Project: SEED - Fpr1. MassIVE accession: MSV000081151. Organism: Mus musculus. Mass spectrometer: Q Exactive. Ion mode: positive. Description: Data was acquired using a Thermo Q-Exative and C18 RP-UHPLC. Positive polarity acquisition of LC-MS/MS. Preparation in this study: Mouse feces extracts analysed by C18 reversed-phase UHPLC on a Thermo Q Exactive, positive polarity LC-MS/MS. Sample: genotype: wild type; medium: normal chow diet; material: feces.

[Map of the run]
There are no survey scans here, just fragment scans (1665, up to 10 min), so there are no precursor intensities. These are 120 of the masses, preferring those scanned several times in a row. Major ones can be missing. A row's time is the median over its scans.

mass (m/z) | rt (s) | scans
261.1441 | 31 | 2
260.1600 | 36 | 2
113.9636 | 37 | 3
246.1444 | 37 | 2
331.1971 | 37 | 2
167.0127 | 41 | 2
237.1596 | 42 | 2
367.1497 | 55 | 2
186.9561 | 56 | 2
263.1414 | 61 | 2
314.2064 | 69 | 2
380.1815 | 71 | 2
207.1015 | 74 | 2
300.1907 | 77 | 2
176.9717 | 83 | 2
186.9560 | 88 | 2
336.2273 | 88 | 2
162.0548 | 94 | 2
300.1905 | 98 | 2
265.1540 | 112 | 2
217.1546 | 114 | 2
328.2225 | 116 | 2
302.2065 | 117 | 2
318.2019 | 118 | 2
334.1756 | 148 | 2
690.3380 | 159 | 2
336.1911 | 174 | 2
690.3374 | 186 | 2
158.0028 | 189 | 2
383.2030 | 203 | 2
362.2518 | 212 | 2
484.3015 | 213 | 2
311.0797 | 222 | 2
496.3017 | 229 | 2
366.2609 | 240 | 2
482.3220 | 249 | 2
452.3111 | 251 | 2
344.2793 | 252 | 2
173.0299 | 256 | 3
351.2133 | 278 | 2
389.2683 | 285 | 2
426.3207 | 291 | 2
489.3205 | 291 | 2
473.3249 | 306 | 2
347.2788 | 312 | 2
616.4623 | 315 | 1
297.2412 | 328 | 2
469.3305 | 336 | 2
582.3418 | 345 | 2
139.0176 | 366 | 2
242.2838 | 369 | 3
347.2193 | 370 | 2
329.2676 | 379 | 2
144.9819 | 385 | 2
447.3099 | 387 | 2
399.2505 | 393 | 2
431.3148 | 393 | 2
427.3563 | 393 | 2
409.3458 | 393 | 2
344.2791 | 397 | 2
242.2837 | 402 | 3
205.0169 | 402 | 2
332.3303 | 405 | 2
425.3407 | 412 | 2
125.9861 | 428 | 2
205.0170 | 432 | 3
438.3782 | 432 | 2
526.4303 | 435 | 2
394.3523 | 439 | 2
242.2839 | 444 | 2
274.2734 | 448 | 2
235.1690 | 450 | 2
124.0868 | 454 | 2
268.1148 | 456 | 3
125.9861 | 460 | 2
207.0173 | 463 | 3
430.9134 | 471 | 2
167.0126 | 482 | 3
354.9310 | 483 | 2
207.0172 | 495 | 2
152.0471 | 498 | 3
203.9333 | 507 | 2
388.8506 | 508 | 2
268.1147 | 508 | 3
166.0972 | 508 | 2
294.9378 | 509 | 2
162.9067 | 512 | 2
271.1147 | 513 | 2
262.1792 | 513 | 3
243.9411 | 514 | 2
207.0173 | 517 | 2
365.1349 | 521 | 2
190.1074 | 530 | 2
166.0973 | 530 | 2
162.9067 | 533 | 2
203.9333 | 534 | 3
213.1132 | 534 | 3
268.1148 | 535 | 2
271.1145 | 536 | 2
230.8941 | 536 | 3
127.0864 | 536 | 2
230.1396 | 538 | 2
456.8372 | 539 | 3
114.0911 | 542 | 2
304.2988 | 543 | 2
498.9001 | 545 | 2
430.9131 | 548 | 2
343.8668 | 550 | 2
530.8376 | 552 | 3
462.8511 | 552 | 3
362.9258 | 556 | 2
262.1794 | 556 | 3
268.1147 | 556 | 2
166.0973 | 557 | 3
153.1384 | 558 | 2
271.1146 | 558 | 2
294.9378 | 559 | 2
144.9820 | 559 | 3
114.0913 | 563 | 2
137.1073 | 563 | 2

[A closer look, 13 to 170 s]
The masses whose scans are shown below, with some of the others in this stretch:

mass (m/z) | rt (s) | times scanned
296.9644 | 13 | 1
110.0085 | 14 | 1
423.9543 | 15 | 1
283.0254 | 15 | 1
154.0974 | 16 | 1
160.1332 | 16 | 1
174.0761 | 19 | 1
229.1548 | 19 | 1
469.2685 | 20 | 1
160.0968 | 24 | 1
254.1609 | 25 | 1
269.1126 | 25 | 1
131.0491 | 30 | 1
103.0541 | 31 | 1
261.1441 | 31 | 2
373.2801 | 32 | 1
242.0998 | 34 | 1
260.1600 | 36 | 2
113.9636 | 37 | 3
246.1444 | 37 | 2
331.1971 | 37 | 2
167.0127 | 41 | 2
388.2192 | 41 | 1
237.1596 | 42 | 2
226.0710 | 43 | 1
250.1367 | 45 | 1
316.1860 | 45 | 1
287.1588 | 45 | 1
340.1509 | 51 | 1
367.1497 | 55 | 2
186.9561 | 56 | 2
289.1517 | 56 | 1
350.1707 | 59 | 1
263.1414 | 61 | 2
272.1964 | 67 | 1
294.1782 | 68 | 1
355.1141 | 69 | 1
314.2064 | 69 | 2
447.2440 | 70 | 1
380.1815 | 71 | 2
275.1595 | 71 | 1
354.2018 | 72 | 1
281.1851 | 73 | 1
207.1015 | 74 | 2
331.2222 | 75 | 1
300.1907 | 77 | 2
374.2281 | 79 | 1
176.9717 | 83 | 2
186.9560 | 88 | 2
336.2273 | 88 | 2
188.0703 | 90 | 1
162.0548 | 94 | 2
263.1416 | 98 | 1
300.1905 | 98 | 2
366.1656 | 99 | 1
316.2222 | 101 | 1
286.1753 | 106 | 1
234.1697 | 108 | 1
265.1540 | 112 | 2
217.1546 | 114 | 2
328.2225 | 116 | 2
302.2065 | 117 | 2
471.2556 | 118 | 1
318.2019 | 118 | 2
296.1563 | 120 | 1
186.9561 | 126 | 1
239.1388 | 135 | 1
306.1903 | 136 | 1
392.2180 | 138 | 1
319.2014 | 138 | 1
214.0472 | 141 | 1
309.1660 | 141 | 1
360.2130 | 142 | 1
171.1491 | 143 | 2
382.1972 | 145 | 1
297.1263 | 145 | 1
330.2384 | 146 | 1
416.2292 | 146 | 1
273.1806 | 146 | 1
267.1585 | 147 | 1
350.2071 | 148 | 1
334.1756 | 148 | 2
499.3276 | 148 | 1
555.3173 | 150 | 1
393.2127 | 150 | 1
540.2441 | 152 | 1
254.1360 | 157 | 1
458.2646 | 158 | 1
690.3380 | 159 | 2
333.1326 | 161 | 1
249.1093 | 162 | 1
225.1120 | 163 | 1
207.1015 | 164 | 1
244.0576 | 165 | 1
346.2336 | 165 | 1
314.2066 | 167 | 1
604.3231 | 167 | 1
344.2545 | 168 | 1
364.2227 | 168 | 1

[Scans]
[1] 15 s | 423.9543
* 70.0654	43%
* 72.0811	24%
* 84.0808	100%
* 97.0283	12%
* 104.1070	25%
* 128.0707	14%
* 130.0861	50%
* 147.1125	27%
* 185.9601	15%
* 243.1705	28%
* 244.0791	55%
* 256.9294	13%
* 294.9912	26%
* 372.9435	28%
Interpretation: Low-mass fragments fit 147.1125 C6H15N2O2+, 128.0707 C6H10NO2+, 104.1070 C5H14NO+, 97.0283 C5H5O2+, 84.0808 C5H10N+, 72.0811 C4H10N+, 70.0654 C4H8N+. Commonly read as 104.1070 (choline), 84.0808 (lysine or pipecolate immonium), 70.0654 (proline immonium), though other structures fit.

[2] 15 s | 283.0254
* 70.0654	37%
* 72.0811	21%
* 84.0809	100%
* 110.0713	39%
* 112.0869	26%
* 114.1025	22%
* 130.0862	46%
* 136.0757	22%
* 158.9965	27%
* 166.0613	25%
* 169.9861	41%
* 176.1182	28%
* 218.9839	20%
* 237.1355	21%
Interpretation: Low-mass fragments fit 72.0811 C4H10N+, 70.0654 C4H8N+. Commonly read as 70.0654 (proline immonium), though other structures fit.

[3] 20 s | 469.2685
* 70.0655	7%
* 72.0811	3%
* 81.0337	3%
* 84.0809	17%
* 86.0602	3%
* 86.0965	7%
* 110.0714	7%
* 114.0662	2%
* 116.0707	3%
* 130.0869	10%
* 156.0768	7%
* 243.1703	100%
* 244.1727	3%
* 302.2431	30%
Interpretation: Low-mass fragments fit 130.0869 C6H12NO2+, 86.0965 C5H12N+, 84.0809 C5H10N+, 70.0655 C4H8N+. Commonly read as 84.0809 (lysine or pipecolate immonium), though other structures fit.

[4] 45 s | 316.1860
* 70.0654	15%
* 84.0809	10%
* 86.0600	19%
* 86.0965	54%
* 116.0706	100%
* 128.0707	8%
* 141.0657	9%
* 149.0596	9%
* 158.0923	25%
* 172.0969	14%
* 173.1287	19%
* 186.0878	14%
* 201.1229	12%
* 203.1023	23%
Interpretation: [M+H]+ of C14H25N3O5; a weak lead is Ile-Ser-Pro, CCC(C)C(N)C(=O)NC(CO)C(=O)N1CCCC1C(=O)O or something close to it.
Peak assignments:
  m/z 70.0654 C4H8N+
  m/z 84.0809 C5H10N+
  m/z 86.0600 C4H8NO+
  m/z 86.0965 C5H12N+
  m/z 116.0706 C5H10NO2+
  m/z 128.0707 C6H10NO2+
  m/z 141.0657 C6H9N2O2+
  m/z 149.0596 C9H9O2+
  m/z 158.0923 C6H12N3O2+
  m/z 172.0969 C8H14NO3+
  m/z 173.1287 C8H17N2O2+
  m/z 186.0878 C7H12N3O3+
  m/z 201.1229 C9H17N2O3+
  m/z 203.1023 C8H15N2O4+
Structure candidates for C14H25N3O5 [M+H]+, most likely first:
  Ile-Ser-Pro, CCC(C)C(N)C(=O)NC(CO)C(=O)N1CCCC1C(=O)O (0.09)
  Leu-Ser-Pro, CC(C)CC(N)C(=O)NC(CO)C(=O)N1CCCC1C(=O)O (0.06)
  Ser-Ile-Pro, CCC(C)C(NC(=O)C(N)CO)C(=O)N1CCCC1C(=O)O (0.05)
  something else (0.80)

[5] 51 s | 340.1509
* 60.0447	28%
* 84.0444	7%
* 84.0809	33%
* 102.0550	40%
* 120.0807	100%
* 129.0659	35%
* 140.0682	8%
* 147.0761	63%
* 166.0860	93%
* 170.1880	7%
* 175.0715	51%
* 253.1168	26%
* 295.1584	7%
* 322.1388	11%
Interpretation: [M+H]+ of C15H21N3O6; a weak lead is Ser-Ser-Phe, NC(CO)C(=O)NC(CO)C(=O)NC(Cc1ccccc1)C(=O)O or something close to it.
Peak assignments:
  m/z 60.0447 C2H6NO+
  m/z 84.0444 C4H6NO+
  m/z 84.0809 C5H10N+
  m/z 102.0550 C4H8NO2+
  m/z 120.0807 C8H10N+
  m/z 129.0659 C5H9N2O2+
  m/z 147.0761 C5H11N2O3+
  m/z 166.0860 C9H12NO2+
  m/z 175.0715 C6H11N2O4+
  m/z 253.1168 C12H17N2O4+ (C3H5NO2 lost)
  m/z 322.1388 C15H20N3O5+ (H2O lost)

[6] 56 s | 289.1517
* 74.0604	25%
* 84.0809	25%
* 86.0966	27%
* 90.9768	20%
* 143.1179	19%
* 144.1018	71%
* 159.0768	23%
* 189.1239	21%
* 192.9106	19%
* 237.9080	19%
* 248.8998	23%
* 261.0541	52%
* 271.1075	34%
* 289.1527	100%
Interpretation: Ion C14H22N2NaO3+, likely [M+Na]+ of C14H22N2O3; structure open. Another ion of the same compound would help confirm this.
Peak assignments:
  m/z 74.0604 C3H8NO+
  m/z 84.0809 C5H10N+
  m/z 86.0966 C5H12N+
  m/z 143.1179 C7H15N2O+
  m/z 144.1018 C7H14NO2+
  m/z 159.0768 C6H11N2O3+
  m/z 289.1527 C14H22N2NaO3+ precursor

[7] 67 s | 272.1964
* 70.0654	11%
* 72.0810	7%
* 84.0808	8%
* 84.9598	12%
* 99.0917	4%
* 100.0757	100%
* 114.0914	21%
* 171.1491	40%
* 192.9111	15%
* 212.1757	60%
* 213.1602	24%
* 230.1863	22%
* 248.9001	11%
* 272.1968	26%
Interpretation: Tentatively N-[4-[3-acetamidopropyl(acetyl)amino]butyl]acetamide, CC(=O)NCCCCN(CCCNC(C)=O)C(C)=O (C13H25N3O3, [M+H]+).
Peak assignments:
  m/z 70.0654 C4H8N+
  m/z 72.0810 C4H10N+
  m/z 84.0808 C5H10N+
  m/z 99.0917 C5H11N2+
  m/z 100.0757 C5H10NO+
  m/z 114.0914 C6H12NO+
  m/z 171.1491 C9H19N2O+
  m/z 212.1757 C11H22N3O+ (C2H4O2 lost)
  m/z 213.1602 C11H21N2O2+ (C2H5NO lost)
  m/z 230.1863 C11H24N3O2+ (C2H2O lost)
  m/z 272.1968 C13H26N3O3+ precursor
Structure candidates for C13H25N3O3 [M+H]+, most likely first:
  N-[4-[3-acetamidopropyl(acetyl)amino]butyl]acetamide, CC(=O)NCCCCN(CCCNC(C)=O)C(C)=O (0.56)
  something else (0.44)

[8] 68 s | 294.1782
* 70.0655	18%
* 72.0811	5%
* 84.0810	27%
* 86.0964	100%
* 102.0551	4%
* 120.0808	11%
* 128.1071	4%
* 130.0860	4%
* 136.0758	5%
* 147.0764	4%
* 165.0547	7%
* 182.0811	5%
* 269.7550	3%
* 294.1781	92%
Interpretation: Comes out with scan 7, and together they fit one molecule, C13H25N3O3, as [M+H]+ there and [M+Na]+ here. Tentatively N-[4-[3-acetamidopropyl(acetyl)amino]butyl]acetamide, CC(=O)NCCCCN(CCCNC(C)=O)C(C)=O (C13H25N3O3, [M+Na]+). Another ion of the same compound would help confirm this.
Peak assignments:
  m/z 70.0655 C4H8N+
  m/z 72.0811 C4H10N+
  m/z 84.0810 C5H10N+
  m/z 86.0964 C5H12N+
  m/z 120.0808 C8H10N+
  m/z 136.0758 C8H10NO+
  m/z 182.0811 C9H12NO3+
  m/z 294.1781 C13H25N3NaO3+ precursor

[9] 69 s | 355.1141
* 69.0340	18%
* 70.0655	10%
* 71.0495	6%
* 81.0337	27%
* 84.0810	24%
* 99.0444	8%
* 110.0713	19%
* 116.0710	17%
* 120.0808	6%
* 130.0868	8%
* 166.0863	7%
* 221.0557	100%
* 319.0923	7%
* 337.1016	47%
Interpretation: Ion C15H19N2O8+, likely [M+H]+ of C15H18N2O8; structure open. This scan alone may not settle the call.
Peak assignments:
  m/z 69.0340 C4H5O+
  m/z 70.0655 C4H8N+
  m/z 71.0495 C4H7O+
  m/z 81.0337 C5H5O+
  m/z 84.0810 C5H10N+
  m/z 99.0444 C5H7O2+
  m/z 116.0710 C5H10NO2+
  m/z 120.0808 C8H10N+
  m/z 130.0868 C6H12NO2+
  m/z 166.0863 C9H12NO2+
  m/z 221.0557 C10H9N2O4+
  m/z 319.0923 C15H15N2O6+ (2 H2O lost)
  m/z 337.1016 C15H17N2O7+ (H2O lost)

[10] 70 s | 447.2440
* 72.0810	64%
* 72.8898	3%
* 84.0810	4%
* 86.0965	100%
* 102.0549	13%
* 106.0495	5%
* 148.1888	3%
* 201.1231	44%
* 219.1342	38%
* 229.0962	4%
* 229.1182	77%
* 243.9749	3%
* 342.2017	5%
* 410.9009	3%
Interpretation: Ion C19H35N4O8+, likely [M+H]+ of C19H34N4O8; structure open.
Peak assignments:
  m/z 72.0810 C4H10N+
  m/z 86.0965 C5H12N+
  m/z 102.0549 C4H8NO2+
  m/z 106.0495 C3H8NO3+
  m/z 201.1231 C9H17N2O3+
  m/z 219.1342 C9H19N2O4+
  m/z 229.1182 C10H17N2O4+
  m/z 342.2017 C16H28N3O5+
Structure candidates for C19H34N4O8 [M+H]+, most likely first:
  CCC(C)C(NC(=O)C(CCC(=O)O)NC(=O)C(N)C(C)C)C(=O)NC(CO)C(=O)O (in silico) (0.16)
  something else (0.84)

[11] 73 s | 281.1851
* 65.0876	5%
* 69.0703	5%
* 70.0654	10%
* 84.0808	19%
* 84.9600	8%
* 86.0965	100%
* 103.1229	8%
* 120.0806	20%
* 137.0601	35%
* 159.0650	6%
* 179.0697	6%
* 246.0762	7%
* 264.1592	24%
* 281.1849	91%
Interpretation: Ion C15H25N2O3+, likely [M+H]+ of C15H24N2O3; structure open. Class: Phenols.
Peak assignments:
  m/z 69.0703 C5H9+
  m/z 70.0654 C4H8N+
  m/z 84.0808 C5H10N+
  m/z 86.0965 C5H12N+
  m/z 103.1229 C5H15N2+
  m/z 120.0806 C8H10N+
  m/z 137.0601 C8H9O2+
  m/z 179.0697 C10H11O3+
  m/z 264.1592 C15H22NO3+ (NH3 lost)
  m/z 281.1849 C15H25N2O3+ precursor
Structure candidates for C15H24N2O3 [M+H]+, most likely first:
  COc1cc(CCC(=O)NCCCCCN)ccc1O (in silico) (0.21)
  something else (0.79)

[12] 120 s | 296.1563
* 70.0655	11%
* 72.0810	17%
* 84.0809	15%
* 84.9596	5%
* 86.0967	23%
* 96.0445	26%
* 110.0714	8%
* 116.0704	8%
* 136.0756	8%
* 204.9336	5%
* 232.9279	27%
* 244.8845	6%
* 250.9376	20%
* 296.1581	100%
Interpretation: Ion formula probably C12H23N3NaO4+. Another ion of the same compound would help confirm this.
Peak assignments:
  m/z 70.0655 C4H8N+
  m/z 72.0810 C4H10N+
  m/z 84.0809 C5H10N+
  m/z 86.0967 C5H12N+
  m/z 96.0445 C5H6NO+
  m/z 110.0714 C5H8N3+
  m/z 116.0704 C5H10NO2+
  m/z 136.0756 C8H10NO+
  m/z 296.1581 C12H23N3NaO4+ precursor

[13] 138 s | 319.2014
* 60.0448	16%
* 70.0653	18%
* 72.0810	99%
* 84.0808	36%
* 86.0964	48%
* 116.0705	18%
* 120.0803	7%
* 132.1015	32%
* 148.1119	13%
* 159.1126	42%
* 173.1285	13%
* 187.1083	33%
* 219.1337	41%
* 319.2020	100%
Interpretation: Ion formula probably C18H27N2O3+. Another ion of the same compound would help confirm this.
Peak assignments:
  m/z 60.0448 C2H6NO+
  m/z 70.0653 C4H8N+
  m/z 72.0810 C4H10N+
  m/z 84.0808 C5H10N+
  m/z 86.0964 C5H12N+
  m/z 116.0705 C5H10NO2+
  m/z 120.0803 C8H10N+
  m/z 132.1015 C6H14NO2+
  m/z 148.1119 C10H14N+
  m/z 159.1126 C7H15N2O2+
  m/z 173.1285 C8H17N2O2+
  m/z 187.1083 C8H15N2O3+
  m/z 319.2020 C18H27N2O3+ precursor

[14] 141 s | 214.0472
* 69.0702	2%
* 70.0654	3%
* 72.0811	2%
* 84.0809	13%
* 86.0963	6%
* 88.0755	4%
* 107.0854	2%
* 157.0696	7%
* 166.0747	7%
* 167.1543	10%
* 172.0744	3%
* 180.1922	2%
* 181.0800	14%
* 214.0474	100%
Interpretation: Ion formula probably C10H9NNaO3+. Another ion of the same compound would help confirm this.

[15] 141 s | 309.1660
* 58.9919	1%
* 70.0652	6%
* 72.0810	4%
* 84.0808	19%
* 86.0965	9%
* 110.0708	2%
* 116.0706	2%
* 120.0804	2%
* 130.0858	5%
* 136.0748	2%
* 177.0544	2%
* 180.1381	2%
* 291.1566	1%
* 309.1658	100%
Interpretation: Ion formula probably C12H25N2O7+. The call may need more than this one scan.
Peak assignments:
  m/z 70.0652 C4H8N+
  m/z 72.0810 C4H10N+
  m/z 84.0808 C5H10N+
  m/z 86.0965 C5H12N+
  m/z 116.0706 C5H10NO2+
  m/z 120.0804 C8H10N+
  m/z 130.0858 C6H12NO2+
  m/z 136.0748 C8H10NO+
  m/z 177.0544 C10H9O3+
  m/z 180.1381 C11H18NO+
  m/z 309.1658 C12H25N2O7+ precursor
Structure candidates for C12H24N2O7 [M+H]+, most likely first:
  fructosyl-lysine, NC(CCCCNCC(=O)C(O)C(O)C(O)CO)C(=O)O (0.35)
  something else (0.65)

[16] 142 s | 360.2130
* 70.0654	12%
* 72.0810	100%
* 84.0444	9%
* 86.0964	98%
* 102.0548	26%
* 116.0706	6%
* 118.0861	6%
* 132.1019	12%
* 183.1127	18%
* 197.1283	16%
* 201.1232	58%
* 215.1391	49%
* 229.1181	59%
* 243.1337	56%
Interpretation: Ion C16H30N3O6+, likely [M+H]+ of C16H29N3O6; structure open. This scan alone may not settle the call.
Peak assignments:
  m/z 70.0654 C4H8N+
  m/z 72.0810 C4H10N+
  m/z 84.0444 C4H6NO+
  m/z 86.0964 C5H12N+
  m/z 102.0548 C4H8NO2+
  m/z 116.0706 C5H10NO2+
  m/z 118.0861 C5H12NO2+
  m/z 132.1019 C6H14NO2+
  m/z 183.1127 C9H15N2O2+
  m/z 197.1283 C10H17N2O2+
  m/z 201.1232 C9H17N2O3+
  m/z 215.1391 C10H19N2O3+
  m/z 229.1181 C10H17N2O4+
  m/z 243.1337 C11H19N2O4+

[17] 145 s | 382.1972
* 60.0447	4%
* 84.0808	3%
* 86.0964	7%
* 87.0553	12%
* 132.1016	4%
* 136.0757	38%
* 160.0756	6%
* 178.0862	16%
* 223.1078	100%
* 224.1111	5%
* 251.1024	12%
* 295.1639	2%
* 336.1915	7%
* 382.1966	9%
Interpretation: [M+H]+ of C18H27N3O6; a weak lead is Ser-Tyr-Ile, CCC(C)C(NC(=O)C(Cc1ccc(O)cc1)NC(=O)C(N)CO)C(=O)O or something close to it.
Peak assignments:
  m/z 60.0447 C2H6NO+
  m/z 86.0964 C5H12N+
  m/z 87.0553 C3H7N2O+
  m/z 132.1016 C6H14NO2+
  m/z 136.0757 C8H10NO+
  m/z 160.0756 C10H10NO+
  m/z 178.0862 C10H12NO2+
  m/z 223.1078 C11H15N2O3+
  m/z 251.1024 C12H15N2O4+
  m/z 336.1915 C17H26N3O4+ (CH2O2 lost)
  m/z 382.1966 C18H28N3O6+ precursor
Structure candidates for C18H27N3O6 [M+H]+, most likely first:
  Ser-Tyr-Ile, CCC(C)C(NC(=O)C(Cc1ccc(O)cc1)NC(=O)C(N)CO)C(=O)O (0.18)
  Ser-Tyr-Leu, CC(C)CC(NC(=O)C(Cc1ccc(O)cc1)NC(=O)C(N)CO)C(=O)O (0.13)
  something else (0.69)

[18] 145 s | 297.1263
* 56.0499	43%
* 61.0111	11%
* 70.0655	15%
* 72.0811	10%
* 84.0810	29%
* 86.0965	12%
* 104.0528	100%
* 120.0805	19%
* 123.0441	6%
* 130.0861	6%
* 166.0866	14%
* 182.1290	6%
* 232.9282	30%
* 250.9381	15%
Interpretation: Likely H-Met-Phe-OH, CSCCC(N)C(=O)NC(Cc1ccccc1)C(=O)O or a close isomer (C14H20N2O3S, [M+H]+).
Peak assignments:
  m/z 56.0499 C3H6N+
  m/z 61.0111 C2H5S+
  m/z 70.0655 C4H8N+
  m/z 72.0811 C4H10N+
  m/z 84.0810 C5H10N+
  m/z 86.0965 C5H12N+
  m/z 104.0528 C4H10NS+
  m/z 120.0805 C8H10N+
  m/z 123.0441 C7H7O2+
  m/z 130.0861 C6H12NO2+
  m/z 166.0866 C9H12NO2+

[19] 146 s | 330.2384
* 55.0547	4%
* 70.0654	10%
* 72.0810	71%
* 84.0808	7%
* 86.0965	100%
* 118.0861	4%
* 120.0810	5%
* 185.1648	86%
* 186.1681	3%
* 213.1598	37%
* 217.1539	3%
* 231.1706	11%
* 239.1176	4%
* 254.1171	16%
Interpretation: Ion C16H32N3O4+, likely [M+H]+ of C16H31N3O4; structure open.
Peak assignments:
  m/z 70.0654 C4H8N+
  m/z 72.0810 C4H10N+
  m/z 84.0808 C5H10N+
  m/z 86.0965 C5H12N+
  m/z 120.0810 C8H10N+
  m/z 185.1648 C10H21N2O+
  m/z 213.1598 C11H21N2O2+
  m/z 231.1706 C11H23N2O3+ (C5H9NO lost)
Structure candidates for C16H31N3O4 [M+H]+, most likely first:
  Leu-Val-Val, CC(C)CC(N)C(=O)NC(C(=O)NC(C(=O)O)C(C)C)C(C)C (0.11)
  Ile-Val-Val, CCC(C)C(N)C(=O)NC(C(=O)NC(C(=O)O)C(C)C)C(C)C (0.05)
  Val-Ile-Val, CCC(C)C(NC(=O)C(N)C(C)C)C(=O)NC(C(=O)O)C(C)C (0.05)
  Val-Leu-Val, CC(C)CC(NC(=O)C(N)C(C)C)C(=O)NC(C(=O)O)C(C)C (0.03)
  something else (0.76)

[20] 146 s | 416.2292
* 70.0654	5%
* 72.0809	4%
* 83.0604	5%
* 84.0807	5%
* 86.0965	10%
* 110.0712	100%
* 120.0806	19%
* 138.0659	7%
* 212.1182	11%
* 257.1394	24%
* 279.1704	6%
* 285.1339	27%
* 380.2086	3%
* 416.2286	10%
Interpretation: [M+H]+ of C21H29N5O4; a weak lead is CC(C)CC(NC(=O)C(N)Cc1cnc[nH]1)C(=O)NC(Cc1ccccc1)C(=O)O or something close to it.
Peak assignments:
  m/z 70.0654 C4H8N+
  m/z 72.0809 C4H10N+
  m/z 83.0604 C4H7N2+
  m/z 84.0807 C5H10N+
  m/z 86.0965 C5H12N+
  m/z 110.0712 C5H8N3+
  m/z 120.0806 C8H10N+
  m/z 138.0659 C6H8N3O+
  m/z 212.1182 C13H14N3+
  m/z 257.1394 C14H17N4O+
  m/z 279.1704 C15H23N2O3+
  m/z 285.1339 C15H17N4O2+
  m/z 416.2286 C21H30N5O4+ precursor

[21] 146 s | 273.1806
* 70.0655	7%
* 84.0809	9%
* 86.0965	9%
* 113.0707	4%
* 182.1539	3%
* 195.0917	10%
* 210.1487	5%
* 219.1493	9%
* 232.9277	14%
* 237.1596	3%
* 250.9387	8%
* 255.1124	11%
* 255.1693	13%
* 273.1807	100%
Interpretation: Ion formula probably C13H25N2O4+. This scan alone may not settle the call.
Peak assignments:
  m/z 70.0655 C4H8N+
  m/z 84.0809 C5H10N+
  m/z 86.0965 C5H12N+
  m/z 113.0707 C5H9N2O+
  m/z 182.1539 C11H20NO+ (C2H5NO3 lost)
  m/z 210.1487 C12H20NO2+ (CH5NO2 lost)
  m/z 219.1493 C13H19N2O+ (3 H2O lost)
  m/z 237.1596 C13H21N2O2+ (2 H2O lost)
  m/z 255.1693 C13H23N2O3+ (H2O lost)
  m/z 273.1807 C13H25N2O4+ precursor

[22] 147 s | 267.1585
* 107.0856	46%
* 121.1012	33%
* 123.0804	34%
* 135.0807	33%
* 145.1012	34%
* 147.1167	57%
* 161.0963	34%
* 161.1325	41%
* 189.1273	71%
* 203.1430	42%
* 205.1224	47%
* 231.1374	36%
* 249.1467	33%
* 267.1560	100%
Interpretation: Neutral losses: 2 H2O to 231.1374, CH2O2 + H2O to 203.1430, C6H10O4 to 121.1012. Low-mass fragments fit 161.1325 C12H17+, 147.1167 C11H15+, 145.1012 C11H13+, 135.0807 C9H11O+, 123.0804 C8H11O+, 121.1012 C9H13+, 107.0856 C8H11+.

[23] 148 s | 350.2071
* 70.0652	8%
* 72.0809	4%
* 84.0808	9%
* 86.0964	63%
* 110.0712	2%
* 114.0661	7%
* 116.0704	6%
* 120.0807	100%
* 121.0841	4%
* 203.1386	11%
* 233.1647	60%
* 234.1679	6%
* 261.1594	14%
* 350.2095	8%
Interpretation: [M+H]+ of C18H27N3O4; a weak lead is Phe-Ile-Ala, CCC(C)C(NC(=O)C(N)Cc1ccccc1)C(=O)NC(C)C(=O)O or something close to it. Class: Polypeptides.
Peak assignments:
  m/z 70.0652 C4H8N+
  m/z 72.0809 C4H10N+
  m/z 84.0808 C5H10N+
  m/z 86.0964 C5H12N+
  m/z 114.0661 C4H8N3O+
  m/z 116.0704 C5H10NO2+
  m/z 120.0807 C8H10N+
  m/z 203.1386 C9H19N2O3+
  m/z 233.1647 C14H21N2O+
  m/z 261.1594 C15H21N2O2+ (C3H7NO2 lost)
  m/z 350.2095 C18H28N3O4+ precursor
Structure candidates for C18H27N3O4 [M+H]+, most likely first:
  Phe-Ile-Ala, CCC(C)C(NC(=O)C(N)Cc1ccccc1)C(=O)NC(C)C(=O)O (0.07)
  Leu-Phe-Ala, CC(C)CC(N)C(=O)NC(Cc1ccccc1)C(=O)NC(C)C(=O)O (0.06)
  Ile-Phe-Ala, CCC(C)C(N)C(=O)NC(Cc1ccccc1)C(=O)NC(C)C(=O)O (0.04)
  Phe-Ala-Ile, CCC(C)C(NC(=O)C(C)NC(=O)C(N)Cc1ccccc1)C(=O)O (0.03)
  something else (0.80)

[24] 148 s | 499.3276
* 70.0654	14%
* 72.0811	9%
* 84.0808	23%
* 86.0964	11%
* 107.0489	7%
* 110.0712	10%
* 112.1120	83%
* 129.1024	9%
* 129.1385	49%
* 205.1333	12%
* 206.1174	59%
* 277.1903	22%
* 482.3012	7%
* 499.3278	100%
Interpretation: [M+H]+ of C28H42N4O4; a weak lead is O=C(CCc1ccccc1O)NCCCNCCCCNCCCNC(=O)CCc1ccccc1O or something close to it.
Peak assignments:
  m/z 70.0654 C4H8N+
  m/z 72.0811 C4H10N+
  m/z 84.0808 C5H10N+
  m/z 86.0964 C5H12N+
  m/z 107.0489 C7H7O+
  m/z 110.0712 C5H8N3+
  m/z 112.1120 C7H14N+
  m/z 129.1024 C6H13N2O+
  m/z 129.1385 C7H17N2+
  m/z 205.1333 C12H17N2O+
  m/z 206.1174 C12H16NO2+
  m/z 277.1903 C16H25N2O2+
  m/z 482.3012 C28H40N3O4+ (NH3 lost)
  m/z 499.3278 C28H43N4O4+ precursor
Structure candidates for C28H42N4O4 [M+H]+, most likely first:
  O=C(CCc1ccccc1O)NCCCNCCCCNCCCNC(=O)CCc1ccccc1O (0.17)
  NCCCNCCCCN(CCCNC(=O)CCc1ccc(O)cc1)C(=O)CCc1ccc(O)cc1 (in silico) (0.07)
  O=C(CCc1ccc(O)cc1)NCCCNCCCCNCCCNC(=O)CCc1ccc(O)cc1 (0.04)
  something else (0.72)

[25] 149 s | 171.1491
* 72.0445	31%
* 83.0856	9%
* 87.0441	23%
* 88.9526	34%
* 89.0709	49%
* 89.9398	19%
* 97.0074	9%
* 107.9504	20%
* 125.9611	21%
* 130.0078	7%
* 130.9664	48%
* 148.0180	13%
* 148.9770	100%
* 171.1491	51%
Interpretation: Ion formula probably C9H19N2O+. Much of the strong signal is not assigned to this ion.

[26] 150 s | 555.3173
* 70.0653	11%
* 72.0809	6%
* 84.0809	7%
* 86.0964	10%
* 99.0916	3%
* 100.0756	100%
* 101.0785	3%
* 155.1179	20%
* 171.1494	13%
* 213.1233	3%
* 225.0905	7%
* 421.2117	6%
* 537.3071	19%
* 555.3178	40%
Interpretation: Neutral losses: H2O to 537.3071. Low-mass fragments fit 171.1494 C9H19N2O+, 155.1179 C8H15N2O+, 100.0756 C5H10NO+, 86.0964 C5H12N+, 84.0809 C5H10N+, 72.0809 C4H10N+, 70.0653 C4H8N+. Formula candidates: C30H43N4O6+, score 0.38.

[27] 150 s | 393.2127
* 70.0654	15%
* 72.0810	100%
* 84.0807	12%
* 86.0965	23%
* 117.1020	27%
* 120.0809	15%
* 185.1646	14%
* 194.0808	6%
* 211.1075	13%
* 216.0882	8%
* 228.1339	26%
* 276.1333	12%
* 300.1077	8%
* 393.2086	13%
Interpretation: Likely Val-Gln-Phe, CC(C)C(N)C(=O)NC(CCC(N)=O)C(=O)NC(Cc1ccccc1)C(=O)O or a close isomer (C19H28N4O5, [M+H]+).
Peak assignments:
  m/z 70.0654 C4H8N+
  m/z 72.0810 C4H10N+
  m/z 84.0807 C5H10N+
  m/z 86.0965 C5H12N+
  m/z 117.1020 C5H13N2O+
  m/z 120.0809 C8H10N+
  m/z 185.1646 C10H21N2O+
  m/z 194.0808 C10H12NO3+
  m/z 211.1075 C10H15N2O3+
  m/z 228.1339 C10H18N3O3+
  m/z 276.1333 C14H18N3O3+
  m/z 393.2086 C19H29N4O5+ precursor

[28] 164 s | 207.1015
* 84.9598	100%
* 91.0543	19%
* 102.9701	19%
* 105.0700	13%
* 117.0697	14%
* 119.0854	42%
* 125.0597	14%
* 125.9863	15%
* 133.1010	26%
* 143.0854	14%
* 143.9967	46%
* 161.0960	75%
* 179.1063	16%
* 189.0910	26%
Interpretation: Ion formula probably C12H15O3+.
Peak assignments:
  m/z 91.0543 C7H7+
  m/z 105.0700 C8H9+
  m/z 117.0697 C9H9+ (C3H6O3 lost)
  m/z 119.0854 C9H11+ (C3H4O3 lost)
  m/z 125.0597 C7H9O2+ (C5H6O lost)
  m/z 133.1010 C10H13+ (C2H2O3 lost)
  m/z 143.0854 C11H11+ (CH2O2 + H2O lost)
  m/z 161.0960 C11H13O+ (CH2O2 lost)
  m/z 179.1063 C11H15O2+ (CO lost)
  m/z 189.0910 C12H13O2+ (H2O lost)

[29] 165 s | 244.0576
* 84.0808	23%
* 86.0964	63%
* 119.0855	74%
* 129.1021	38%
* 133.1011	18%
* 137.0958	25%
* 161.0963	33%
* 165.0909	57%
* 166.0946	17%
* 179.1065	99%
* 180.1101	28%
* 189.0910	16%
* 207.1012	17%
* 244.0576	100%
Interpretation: The ion is C11H11NNaO4+. Another ion of the same compound would help confirm this. Much of the strong signal is not assigned to this ion.

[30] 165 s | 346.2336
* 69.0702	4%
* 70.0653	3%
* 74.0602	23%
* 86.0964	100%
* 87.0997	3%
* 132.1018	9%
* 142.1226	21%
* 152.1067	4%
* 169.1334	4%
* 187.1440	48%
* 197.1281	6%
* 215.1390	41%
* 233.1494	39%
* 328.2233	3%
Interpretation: Ion C16H32N3O5+, likely [M+H]+ of C16H31N3O5; structure open.
Peak assignments:
  m/z 69.0702 C5H9+
  m/z 74.0602 C3H8NO+
  m/z 86.0964 C5H12N+
  m/z 132.1018 C6H14NO2+
  m/z 142.1226 C8H16NO+
  m/z 152.1067 C9H14NO+
  m/z 169.1334 C9H17N2O+
  m/z 187.1440 C9H19N2O2+
  m/z 197.1281 C10H17N2O2+
  m/z 215.1390 C10H19N2O3+
  m/z 233.1494 C10H21N2O4+
Structure candidates for C16H31N3O5 [M+H]+, most likely first:
  Thr-Ile-Ile, CCC(C)C(NC(=O)C(NC(=O)C(N)C(C)O)C(C)CC)C(=O)O (0.13)
  Thr-Ile-Leu, CCC(C)C(NC(=O)C(N)C(C)O)C(=O)NC(CC(C)C)C(=O)O (0.07)
  Thr-Leu-Ile, CCC(C)C(NC(=O)C(CC(C)C)NC(=O)C(N)C(C)O)C(=O)O (0.05)
  something else (0.75)

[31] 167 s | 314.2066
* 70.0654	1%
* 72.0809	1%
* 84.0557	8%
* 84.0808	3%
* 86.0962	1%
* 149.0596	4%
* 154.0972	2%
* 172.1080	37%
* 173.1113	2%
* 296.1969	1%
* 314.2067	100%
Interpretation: Ion C15H28N3O4+, likely [M+H]+ of C15H27N3O4; structure open.
Peak assignments:
  m/z 84.0557 C3H6N3+
  m/z 84.0808 C5H10N+
  m/z 149.0596 C9H9O2+
  m/z 154.0972 C7H12N3O+
  m/z 172.1080 C7H14N3O2+
  m/z 314.2067 C15H28N3O4+ precursor
Structure candidates for C15H27N3O4 [M+H]+, most likely first:
  CC(C)=CCCC(C(=O)O)C1CN(CC(O)CCO)C(=N)N1 (0.45)
  CC(C)CC1CC(C(=O)O)C2CN(CC(O)CCO)C(=N)N12 (in silico) (0.03)
  something else (0.52)

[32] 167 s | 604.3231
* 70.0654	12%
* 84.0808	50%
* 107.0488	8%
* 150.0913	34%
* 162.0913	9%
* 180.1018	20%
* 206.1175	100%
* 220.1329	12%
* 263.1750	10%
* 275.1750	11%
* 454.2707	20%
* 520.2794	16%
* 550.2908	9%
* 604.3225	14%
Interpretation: Ion formula probably C31H46N3O9+.
Peak assignments:
  m/z 70.0654 C4H8N+
  m/z 84.0808 C5H10N+
  m/z 107.0488 C7H7O+
  m/z 150.0913 C9H12NO+
  m/z 162.0913 C10H12NO+
  m/z 180.1018 C10H14NO2+
  m/z 206.1175 C12H16NO2+
  m/z 220.1329 C13H18NO2+
  m/z 263.1750 C15H23N2O2+
  m/z 275.1750 C16H23N2O2+
  m/z 454.2707 C26H36N3O4+
  m/z 520.2794 C30H38N3O5+
  m/z 550.2908 C31H40N3O6+ (3 H2O lost)
  m/z 604.3225 C31H46N3O9+ precursor
Structure candidates for C31H45N3O9 [M+H]+, most likely first:
  O=C(CCc1ccc(O)cc1)NCCCN(CCCCNCC(=O)C(O)C(O)C(O)CO)C(=O)CCc1ccc(O)cc1 (in silico) (0.14)
  something else (0.86)

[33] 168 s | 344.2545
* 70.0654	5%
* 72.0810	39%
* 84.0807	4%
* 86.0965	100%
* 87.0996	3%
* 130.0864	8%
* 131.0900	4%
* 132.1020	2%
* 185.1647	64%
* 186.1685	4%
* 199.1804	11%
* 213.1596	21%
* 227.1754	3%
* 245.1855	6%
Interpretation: Ion C17H34N3O4+, likely [M+H]+ of C17H33N3O4; structure open. Class: Polypeptides.
Peak assignments:
  m/z 70.0654 C4H8N+
  m/z 72.0810 C4H10N+
  m/z 84.0807 C5H10N+
  m/z 86.0965 C5H12N+
  m/z 130.0864 C6H12NO2+
  m/z 185.1647 C10H21N2O+
  m/z 199.1804 C11H23N2O+
  m/z 213.1596 C11H21N2O2+
  m/z 245.1855 C12H25N2O3+ (C5H9NO lost)
Structure candidates for C17H33N3O4 [M+H]+, most likely first:
  Val-Ile-Ile, CCC(C)C(NC(=O)C(NC(=O)C(N)C(C)C)C(C)CC)C(=O)O (0.06)
  Val-Ile-Leu, CCC(C)C(NC(=O)C(N)C(C)C)C(=O)NC(CC(C)C)C(=O)O (0.04)
  Val-Leu-Ile, CCC(C)C(NC(=O)C(CC(C)C)NC(=O)C(N)C(C)C)C(=O)O (0.03)
  something else (0.87)

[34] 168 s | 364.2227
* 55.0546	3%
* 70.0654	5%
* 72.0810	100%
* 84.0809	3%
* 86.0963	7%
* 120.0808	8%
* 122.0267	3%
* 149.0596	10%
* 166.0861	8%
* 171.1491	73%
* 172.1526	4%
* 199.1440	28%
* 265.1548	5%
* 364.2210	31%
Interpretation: Likely Val-Val-Phe, CC(C)C(N)C(=O)NC(C(=O)NC(Cc1ccccc1)C(=O)O)C(C)C or a close isomer (C19H29N3O4, [M+H]+).
Peak assignments:
  m/z 70.0654 C4H8N+
  m/z 72.0810 C4H10N+
  m/z 86.0963 C5H12N+
  m/z 120.0808 C8H10N+
  m/z 149.0596 C9H9O2+
  m/z 166.0861 C9H12NO2+
  m/z 171.1491 C9H19N2O+
  m/z 199.1440 C10H19N2O2+
  m/z 265.1548 C14H21N2O3+ (C5H9NO lost)
  m/z 364.2210 C19H30N3O4+ precursor

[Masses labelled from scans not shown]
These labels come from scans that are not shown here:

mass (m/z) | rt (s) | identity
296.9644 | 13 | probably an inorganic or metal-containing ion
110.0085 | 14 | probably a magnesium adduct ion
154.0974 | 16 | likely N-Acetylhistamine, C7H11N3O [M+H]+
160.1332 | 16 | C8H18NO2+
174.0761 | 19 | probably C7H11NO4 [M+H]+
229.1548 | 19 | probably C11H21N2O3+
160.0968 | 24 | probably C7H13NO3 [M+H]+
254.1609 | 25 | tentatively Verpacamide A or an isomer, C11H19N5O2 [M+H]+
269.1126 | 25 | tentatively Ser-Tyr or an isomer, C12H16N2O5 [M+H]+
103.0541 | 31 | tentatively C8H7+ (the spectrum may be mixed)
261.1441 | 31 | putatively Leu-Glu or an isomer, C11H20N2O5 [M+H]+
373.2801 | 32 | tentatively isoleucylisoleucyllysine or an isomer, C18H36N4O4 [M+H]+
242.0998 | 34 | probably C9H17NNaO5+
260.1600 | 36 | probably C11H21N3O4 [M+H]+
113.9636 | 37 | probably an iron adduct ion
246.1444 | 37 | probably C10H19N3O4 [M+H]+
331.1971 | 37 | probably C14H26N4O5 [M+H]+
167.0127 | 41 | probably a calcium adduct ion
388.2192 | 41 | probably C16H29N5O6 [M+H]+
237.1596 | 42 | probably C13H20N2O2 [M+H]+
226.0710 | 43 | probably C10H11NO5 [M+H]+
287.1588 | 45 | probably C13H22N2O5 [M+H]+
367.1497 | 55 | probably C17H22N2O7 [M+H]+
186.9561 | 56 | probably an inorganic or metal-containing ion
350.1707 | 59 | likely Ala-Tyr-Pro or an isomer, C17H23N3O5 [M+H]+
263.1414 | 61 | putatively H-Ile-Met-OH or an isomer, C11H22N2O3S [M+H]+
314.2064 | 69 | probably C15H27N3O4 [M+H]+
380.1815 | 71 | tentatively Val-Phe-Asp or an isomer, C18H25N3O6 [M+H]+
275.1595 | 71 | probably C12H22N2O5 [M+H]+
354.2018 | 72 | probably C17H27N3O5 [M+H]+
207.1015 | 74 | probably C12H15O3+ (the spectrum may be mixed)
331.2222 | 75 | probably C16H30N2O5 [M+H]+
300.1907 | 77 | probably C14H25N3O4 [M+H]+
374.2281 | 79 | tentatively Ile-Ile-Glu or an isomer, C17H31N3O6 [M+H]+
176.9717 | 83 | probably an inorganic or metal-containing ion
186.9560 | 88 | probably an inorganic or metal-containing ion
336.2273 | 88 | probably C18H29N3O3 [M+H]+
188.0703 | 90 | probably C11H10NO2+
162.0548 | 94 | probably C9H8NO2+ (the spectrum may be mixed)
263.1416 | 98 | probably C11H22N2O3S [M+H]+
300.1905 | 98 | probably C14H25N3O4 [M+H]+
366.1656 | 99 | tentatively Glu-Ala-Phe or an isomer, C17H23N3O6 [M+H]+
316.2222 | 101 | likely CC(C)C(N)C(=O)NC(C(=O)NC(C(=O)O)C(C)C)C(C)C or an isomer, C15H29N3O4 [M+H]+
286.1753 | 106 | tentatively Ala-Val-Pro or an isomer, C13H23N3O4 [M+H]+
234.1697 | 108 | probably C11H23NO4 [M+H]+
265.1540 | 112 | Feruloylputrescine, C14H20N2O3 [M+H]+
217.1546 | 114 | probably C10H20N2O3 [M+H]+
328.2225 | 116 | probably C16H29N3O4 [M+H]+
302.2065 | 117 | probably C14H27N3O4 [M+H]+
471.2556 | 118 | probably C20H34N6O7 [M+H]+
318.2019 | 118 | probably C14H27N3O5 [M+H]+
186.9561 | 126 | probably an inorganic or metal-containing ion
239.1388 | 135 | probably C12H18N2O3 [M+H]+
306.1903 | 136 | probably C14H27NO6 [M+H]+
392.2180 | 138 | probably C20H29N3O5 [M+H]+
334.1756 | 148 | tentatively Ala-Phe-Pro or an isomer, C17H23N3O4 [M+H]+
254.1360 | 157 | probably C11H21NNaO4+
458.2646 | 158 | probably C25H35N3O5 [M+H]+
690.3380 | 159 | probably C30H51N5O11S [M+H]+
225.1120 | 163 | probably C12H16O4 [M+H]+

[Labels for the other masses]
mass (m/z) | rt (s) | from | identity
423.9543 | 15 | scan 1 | unknown
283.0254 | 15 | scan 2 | unknown
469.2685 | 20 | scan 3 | unknown
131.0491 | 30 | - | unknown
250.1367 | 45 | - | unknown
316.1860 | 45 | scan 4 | tentatively Ile-Ser-Pro or an isomer, C14H25N3O5 [M+H]+
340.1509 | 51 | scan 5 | tentatively Ser-Ser-Phe or an isomer, C15H21N3O6 [M+H]+
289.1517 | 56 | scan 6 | probably C14H22N2O3 [M+Na]+
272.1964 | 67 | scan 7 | tentatively N-[4-[3-acetamidopropyl(acetyl)amino]butyl]acetamide, C13H25N3O3 [M+H]+
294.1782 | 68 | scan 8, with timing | probably [M+Na]+ of the molecule that gives 272.1964 (C13H25N3O3)
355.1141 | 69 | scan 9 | probably C15H18N2O8 [M+H]+
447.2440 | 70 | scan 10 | probably C19H34N4O8 [M+H]+
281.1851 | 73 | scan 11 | probably C15H24N2O3 [M+H]+
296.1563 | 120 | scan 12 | tentatively C12H23N3NaO4+
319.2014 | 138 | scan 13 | tentatively C18H27N2O3+
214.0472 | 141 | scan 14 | tentatively C10H9NNaO3+
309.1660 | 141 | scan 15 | tentatively C12H25N2O7+
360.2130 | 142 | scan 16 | probably C16H29N3O6 [M+H]+
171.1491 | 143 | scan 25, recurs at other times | tentatively C9H19N2O+ (the spectrum may be mixed) (perhaps background, or a peak's tail)
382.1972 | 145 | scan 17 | tentatively Ser-Tyr-Ile or an isomer, C18H27N3O6 [M+H]+
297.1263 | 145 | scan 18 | likely H-Met-Phe-OH or an isomer, C14H20N2O3S [M+H]+
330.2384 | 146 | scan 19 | probably C16H31N3O4 [M+H]+
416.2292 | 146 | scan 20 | tentatively CC(C)CC(NC(=O)C(N)Cc1cnc[nH]1)C(=O)NC(Cc1ccccc1)C(=O)O or an isomer, C21H29N5O4 [M+H]+
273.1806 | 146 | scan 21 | tentatively C13H25N2O4+
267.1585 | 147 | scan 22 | unknown
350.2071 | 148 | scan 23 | tentatively Phe-Ile-Ala or an isomer, C18H27N3O4 [M+H]+
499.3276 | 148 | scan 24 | tentatively O=C(CCc1ccccc1O)NCCCNCCCCNCCCNC(=O)CCc1ccccc1O or an isomer, C28H42N4O4 [M+H]+
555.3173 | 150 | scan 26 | unknown
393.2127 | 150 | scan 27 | likely Val-Gln-Phe or an isomer, C19H28N4O5 [M+H]+
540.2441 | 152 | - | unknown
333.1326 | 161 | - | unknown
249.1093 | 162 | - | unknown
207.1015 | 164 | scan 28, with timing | probably [M+H-H2O]+ of the molecule that gives 225.1120 (C12H16O4)
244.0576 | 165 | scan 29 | probably C11H11NNaO4+ (the spectrum may be mixed)
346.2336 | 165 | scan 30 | probably C16H31N3O5 [M+H]+
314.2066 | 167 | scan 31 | probably C15H27N3O4 [M+H]+
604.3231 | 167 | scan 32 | tentatively C31H46N3O9+
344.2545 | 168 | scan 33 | probably C17H33N3O4 [M+H]+
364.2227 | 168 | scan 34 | likely Val-Val-Phe or an isomer, C19H29N3O4 [M+H]+

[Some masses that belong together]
- At 67 s, 2 masses probably come from one molecule, tentatively N-[4-[3-acetamidopropyl(acetyl)amino]butyl]acetamide (C13H25N3O3): 272.1964 [M+H]+ and 294.1782 [M+Na]+.
- At 163 s, 2 masses probably come from one molecule, C12H16O4: 225.1120 [M+H]+ and 207.1015 [M+H-H2O]+.